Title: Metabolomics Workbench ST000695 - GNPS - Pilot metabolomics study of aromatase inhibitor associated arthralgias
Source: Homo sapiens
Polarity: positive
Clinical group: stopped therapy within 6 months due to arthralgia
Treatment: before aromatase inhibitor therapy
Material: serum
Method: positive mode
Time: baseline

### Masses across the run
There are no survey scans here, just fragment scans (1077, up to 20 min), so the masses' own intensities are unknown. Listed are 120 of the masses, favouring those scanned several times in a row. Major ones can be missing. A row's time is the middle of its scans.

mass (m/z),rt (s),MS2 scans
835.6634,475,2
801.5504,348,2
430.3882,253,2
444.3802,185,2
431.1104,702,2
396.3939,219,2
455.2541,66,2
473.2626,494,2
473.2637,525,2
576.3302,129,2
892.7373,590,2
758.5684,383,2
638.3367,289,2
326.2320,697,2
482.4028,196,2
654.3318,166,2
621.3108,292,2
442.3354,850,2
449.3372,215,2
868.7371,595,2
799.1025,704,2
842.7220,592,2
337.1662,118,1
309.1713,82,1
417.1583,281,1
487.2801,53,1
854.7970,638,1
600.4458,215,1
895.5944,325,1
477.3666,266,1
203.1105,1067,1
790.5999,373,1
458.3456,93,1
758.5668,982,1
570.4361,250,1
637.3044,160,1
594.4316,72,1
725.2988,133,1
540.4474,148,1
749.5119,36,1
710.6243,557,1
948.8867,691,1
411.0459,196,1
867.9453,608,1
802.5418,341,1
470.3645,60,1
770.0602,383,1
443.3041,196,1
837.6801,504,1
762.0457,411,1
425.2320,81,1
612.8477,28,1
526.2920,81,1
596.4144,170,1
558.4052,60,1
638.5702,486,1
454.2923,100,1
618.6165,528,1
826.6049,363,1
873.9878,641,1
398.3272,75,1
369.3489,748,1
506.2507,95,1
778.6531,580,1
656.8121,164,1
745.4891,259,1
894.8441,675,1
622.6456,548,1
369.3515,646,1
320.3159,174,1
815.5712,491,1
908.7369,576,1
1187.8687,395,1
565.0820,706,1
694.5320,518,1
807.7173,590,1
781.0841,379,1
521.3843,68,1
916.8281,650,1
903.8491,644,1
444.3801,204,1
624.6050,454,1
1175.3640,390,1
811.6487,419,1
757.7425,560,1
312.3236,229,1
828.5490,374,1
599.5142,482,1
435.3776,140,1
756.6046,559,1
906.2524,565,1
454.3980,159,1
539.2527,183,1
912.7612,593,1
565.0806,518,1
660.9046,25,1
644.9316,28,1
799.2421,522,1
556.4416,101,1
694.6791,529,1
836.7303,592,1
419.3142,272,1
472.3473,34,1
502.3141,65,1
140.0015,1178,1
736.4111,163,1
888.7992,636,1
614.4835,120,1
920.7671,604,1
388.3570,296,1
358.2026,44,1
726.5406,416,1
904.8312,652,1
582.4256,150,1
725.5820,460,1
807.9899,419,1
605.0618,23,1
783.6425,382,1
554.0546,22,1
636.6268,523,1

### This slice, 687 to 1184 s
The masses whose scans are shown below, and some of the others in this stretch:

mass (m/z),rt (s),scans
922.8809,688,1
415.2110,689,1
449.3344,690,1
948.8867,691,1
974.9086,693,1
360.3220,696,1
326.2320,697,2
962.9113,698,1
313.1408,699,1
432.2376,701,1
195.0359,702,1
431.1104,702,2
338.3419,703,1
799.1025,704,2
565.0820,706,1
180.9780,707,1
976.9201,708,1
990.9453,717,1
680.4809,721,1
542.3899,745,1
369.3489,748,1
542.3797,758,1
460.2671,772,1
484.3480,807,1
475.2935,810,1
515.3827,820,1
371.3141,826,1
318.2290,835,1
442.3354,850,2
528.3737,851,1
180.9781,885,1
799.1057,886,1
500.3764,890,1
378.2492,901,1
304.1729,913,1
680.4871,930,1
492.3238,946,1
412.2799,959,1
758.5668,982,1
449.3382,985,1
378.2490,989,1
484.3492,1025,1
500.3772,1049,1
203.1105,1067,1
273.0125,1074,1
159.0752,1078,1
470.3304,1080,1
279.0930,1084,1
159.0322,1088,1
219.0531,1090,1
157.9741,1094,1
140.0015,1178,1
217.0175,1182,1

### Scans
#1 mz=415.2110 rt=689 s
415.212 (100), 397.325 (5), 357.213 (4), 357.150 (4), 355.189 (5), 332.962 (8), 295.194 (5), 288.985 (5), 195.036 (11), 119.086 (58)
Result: Ion formula probably C24H31O6+. (p = 0.58).
Peak assignments: 119.086: C9H11+; 355.189: C22H27O4+ loss of C2H4O2; 415.212: precursor
Ranked candidates: 0.34 CCc1ccc(C2OC3COC(c4ccc(CC)cc4)OC3C(C(O)CO)O2)cc1 as [M+H]+; 0.08 Dimethyldibenzylidene sorbitol, Cc1ccc(C2OC3COC(c4ccc(C)c(C)c4)OC3C(C(O)CO)O2)cc1C as [M+H]+; 0.06 Schizandrin, COc1cc2c(c(OC)c1OC)-c1c(cc(OC)c(OC)c1OC)CC(C)(O)C(C)C2 as [M+H-H2O]+; 0.52 none of these

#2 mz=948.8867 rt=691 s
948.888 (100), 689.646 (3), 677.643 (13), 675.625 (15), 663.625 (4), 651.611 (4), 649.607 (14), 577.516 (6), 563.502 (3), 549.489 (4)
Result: No confident formula. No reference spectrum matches.

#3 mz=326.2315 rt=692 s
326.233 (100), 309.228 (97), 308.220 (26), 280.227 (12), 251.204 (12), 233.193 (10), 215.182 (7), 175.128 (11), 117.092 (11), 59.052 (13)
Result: The ion is C18H32NO4+. Possibly formed in the source.

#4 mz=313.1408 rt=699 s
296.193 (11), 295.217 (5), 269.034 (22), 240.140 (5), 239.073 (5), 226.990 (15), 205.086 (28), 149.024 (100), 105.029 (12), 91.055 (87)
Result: Fragments with one fitting formula: 91.055 C7H7+. Commonly read as 91.055 (benzyl or tropylium), though other structures fit. Ranked ion formulas (unconfirmed): C19H21O4+, score 0.16. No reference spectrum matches.

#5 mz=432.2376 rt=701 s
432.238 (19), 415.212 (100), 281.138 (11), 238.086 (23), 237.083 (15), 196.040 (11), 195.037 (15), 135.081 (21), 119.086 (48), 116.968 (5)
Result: Ion formula probably C24H34NO6+. The call may need more than this one scan. (p = 0.66).
Peak assignments: 119.086: C9H11+; 135.081: C9H11O+; 281.138: C15H21O5+ loss of C9H13NO; 415.212: C24H31O6+ loss of NH3; 432.238: precursor

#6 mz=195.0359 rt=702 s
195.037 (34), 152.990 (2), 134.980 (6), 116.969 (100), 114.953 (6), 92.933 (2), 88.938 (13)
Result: Likely inorganic or metal-containing ion. (p = 0.80)

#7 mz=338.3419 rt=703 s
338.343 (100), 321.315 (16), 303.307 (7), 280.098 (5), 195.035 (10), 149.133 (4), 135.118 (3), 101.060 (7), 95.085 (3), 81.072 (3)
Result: Probably FA 22:1 amide, C22H43NO, as [M+H]+.

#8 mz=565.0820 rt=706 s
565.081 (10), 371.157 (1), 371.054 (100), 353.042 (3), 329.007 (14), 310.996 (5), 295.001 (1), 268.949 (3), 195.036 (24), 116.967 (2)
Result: Ranked ion formulas (unconfirmed): C16H27N2O16P2+, score 0.11. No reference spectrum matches.

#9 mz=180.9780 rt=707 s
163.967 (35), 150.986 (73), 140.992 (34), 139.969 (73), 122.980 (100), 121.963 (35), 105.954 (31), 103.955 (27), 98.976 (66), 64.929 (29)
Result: Likely inorganic or metal-containing ion. (p = 0.80)

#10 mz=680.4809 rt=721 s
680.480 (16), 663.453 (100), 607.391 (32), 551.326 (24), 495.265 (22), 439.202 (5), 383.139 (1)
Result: Likely Tris(2,4-di-tert-butylphenyl)phosphate, CC(C)(C)c1ccc(OP(=O)(Oc2ccc(C(C)(C)C)cc2C(C)(C)C)Oc2ccc(C(C)(C)C)cc2C(C)(C)C)c(C(C)(C)C)c1 or a close isomer (C42H63O4P, [M+NH4]+). (p = 0.78). Likely class: Organic phosphoric acids and derivatives.
Peak assignments: 439.202: C26H32O4P+; 495.265: C30H40O4P+ loss of C12H27N; 551.326: C34H48O4P+ loss of C8H19N; 607.391: C38H56O4P+ loss of C4H11N; 663.453: C42H64O4P+ loss of NH3; 680.480: precursor
Ranked candidates for C42H63O4P [M+NH4]+: 0.36 Tris(2,4-di-tert-butylphenyl)phosphate, CC(C)(C)c1ccc(OP(=O)(Oc2ccc(C(C)(C)C)cc2C(C)(C)C)Oc2ccc(C(C)(C)C)cc2C(C)(C)C)c(C(C)(C)C)c1; 0.04 tris(3,5-ditert-butylphenyl) phosphate, CC(C)(C)c1cc(OP(=O)(Oc2cc(C(C)(C)C)cc(C(C)(C)C)c2)Oc2cc(C(C)(C)C)cc(C(C)(C)C)c2)cc(C(C)(C)C)c1; 0.60 none of these

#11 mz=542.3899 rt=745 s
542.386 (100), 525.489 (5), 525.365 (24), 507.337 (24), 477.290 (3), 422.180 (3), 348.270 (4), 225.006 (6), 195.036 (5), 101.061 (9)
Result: Mass differences fit NH3 to 525.365. Fragments with one fitting formula: 101.061 C5H9O2+. No confident formula. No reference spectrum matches.

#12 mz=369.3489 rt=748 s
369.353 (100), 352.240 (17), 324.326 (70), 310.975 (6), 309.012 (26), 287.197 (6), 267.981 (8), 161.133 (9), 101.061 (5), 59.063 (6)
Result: Ion formula probably C27H45+. The call may need more than this one scan.

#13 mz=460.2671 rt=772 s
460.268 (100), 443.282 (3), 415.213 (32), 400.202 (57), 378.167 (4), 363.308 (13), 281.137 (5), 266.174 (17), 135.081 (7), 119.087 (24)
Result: Mass differences fit C2H7N to 415.213. Fragments with one fitting formula: 119.087 C9H11+. No confident formula. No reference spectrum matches.

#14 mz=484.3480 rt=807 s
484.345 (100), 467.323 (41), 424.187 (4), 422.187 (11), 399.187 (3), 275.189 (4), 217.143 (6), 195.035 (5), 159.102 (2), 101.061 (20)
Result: Mass differences fit NH3 to 467.323. Fragments with one fitting formula: 101.061 C5H9O2+. No confident formula. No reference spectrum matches.

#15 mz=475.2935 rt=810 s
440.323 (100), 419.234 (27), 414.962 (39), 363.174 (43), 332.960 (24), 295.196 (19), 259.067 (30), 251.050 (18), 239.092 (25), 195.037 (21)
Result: Ion formula probably C28H44O4P+.

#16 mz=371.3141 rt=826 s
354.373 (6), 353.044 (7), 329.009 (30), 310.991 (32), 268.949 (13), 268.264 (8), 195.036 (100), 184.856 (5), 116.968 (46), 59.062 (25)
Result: Ion formula probably C22H43O4+. The call may need more than this one scan. Much of the strong signal is not assigned to this ion.

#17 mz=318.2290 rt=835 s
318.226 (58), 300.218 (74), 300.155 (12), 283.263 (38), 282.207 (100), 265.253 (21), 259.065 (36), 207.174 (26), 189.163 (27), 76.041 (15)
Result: Ion formula probably C16H32NO5+. (p = 0.58).
Peak assignments: 189.163: C14H21+; 207.174: C14H23O+; 282.207: C16H28NO3+ loss of 2 H2O; 300.218: C16H30NO4+ loss of H2O; 318.226: precursor

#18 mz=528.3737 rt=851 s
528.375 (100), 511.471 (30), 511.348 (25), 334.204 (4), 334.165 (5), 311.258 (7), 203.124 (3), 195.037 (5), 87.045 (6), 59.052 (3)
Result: Mass differences fit NH3 to 511.348. Fragments with one fitting formula: 87.045 C4H7O2+. No confident formula. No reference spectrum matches.

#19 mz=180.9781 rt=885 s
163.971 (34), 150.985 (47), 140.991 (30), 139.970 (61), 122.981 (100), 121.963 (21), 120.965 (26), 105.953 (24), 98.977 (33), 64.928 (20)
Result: Likely inorganic or metal-containing ion. (p = 0.80)

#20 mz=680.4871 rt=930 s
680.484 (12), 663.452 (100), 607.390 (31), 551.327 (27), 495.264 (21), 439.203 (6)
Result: Ranked ion formulas (unconfirmed): C42H66NO6+, score 0.20. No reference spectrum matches.

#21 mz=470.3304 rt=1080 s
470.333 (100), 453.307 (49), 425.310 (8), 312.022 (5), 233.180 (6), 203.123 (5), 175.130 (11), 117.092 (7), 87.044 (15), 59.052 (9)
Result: Mass differences fit NH3 to 453.307, CH3NO to 425.310. Fragments with one fitting formula: 117.092 C6H13O2+, 87.044 C4H7O2+. No confident formula. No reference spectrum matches.

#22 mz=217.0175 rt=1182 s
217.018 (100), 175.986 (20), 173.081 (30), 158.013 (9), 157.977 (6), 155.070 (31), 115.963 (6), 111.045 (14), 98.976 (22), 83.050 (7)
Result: Fragments with one fitting formula: 111.045 C6H7O2+, 83.050 C5H7O+. No confident formula. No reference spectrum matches.

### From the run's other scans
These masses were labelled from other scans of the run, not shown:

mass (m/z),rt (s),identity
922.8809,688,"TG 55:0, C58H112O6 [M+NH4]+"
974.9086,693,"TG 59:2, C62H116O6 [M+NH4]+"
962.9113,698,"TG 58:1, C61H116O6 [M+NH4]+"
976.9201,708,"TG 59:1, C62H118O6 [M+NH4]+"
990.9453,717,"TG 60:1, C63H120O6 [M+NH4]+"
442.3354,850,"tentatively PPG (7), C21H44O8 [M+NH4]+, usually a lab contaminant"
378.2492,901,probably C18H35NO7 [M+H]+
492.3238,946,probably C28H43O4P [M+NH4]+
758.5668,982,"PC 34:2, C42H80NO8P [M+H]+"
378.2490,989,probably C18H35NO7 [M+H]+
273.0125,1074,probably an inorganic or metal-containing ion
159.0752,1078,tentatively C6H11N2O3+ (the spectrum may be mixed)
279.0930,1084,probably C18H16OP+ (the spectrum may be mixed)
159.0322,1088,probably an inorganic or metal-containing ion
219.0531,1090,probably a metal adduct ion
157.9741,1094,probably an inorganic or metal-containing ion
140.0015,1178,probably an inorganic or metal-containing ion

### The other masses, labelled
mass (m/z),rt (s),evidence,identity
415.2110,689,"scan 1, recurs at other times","tentatively C24H31O6+ (perhaps background, or a peak's tail)"
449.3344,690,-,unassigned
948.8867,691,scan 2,unassigned
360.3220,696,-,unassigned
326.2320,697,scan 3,probably C18H32NO4+
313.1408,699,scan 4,unassigned
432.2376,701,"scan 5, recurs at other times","tentatively C24H34NO6+ (perhaps background, or a peak's tail)"
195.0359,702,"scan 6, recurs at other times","probably an inorganic or metal-containing ion (perhaps background, or a peak's tail)"
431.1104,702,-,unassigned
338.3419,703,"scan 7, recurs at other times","likely FA 22:1 amide, C22H43NO [M+H]+, usually a lab contaminant (perhaps background, or a peak's tail)"
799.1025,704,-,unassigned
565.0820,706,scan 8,unassigned
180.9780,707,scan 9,probably an inorganic or metal-containing ion
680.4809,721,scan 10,"likely Tris(2,4-di-tert-butylphenyl)phosphate or an isomer, C42H63O4P [M+NH4]+, usually a lab contaminant"
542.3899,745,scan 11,unassigned
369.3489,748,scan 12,tentatively C27H45+
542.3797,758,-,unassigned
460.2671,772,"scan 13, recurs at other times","unassigned (perhaps background, or a peak's tail)"
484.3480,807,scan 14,unassigned
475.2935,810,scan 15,tentatively C28H44O4P+
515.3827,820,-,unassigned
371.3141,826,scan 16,tentatively C22H43O4+ (the spectrum may be mixed)
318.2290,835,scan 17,tentatively C16H32NO5+
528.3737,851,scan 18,unassigned
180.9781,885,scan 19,probably an inorganic or metal-containing ion
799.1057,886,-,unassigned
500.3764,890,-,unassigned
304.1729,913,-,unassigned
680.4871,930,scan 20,unassigned
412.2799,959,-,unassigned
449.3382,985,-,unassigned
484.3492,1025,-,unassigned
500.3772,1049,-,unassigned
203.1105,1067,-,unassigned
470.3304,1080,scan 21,unassigned
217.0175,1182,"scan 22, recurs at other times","unassigned (perhaps background, or a peak's tail)"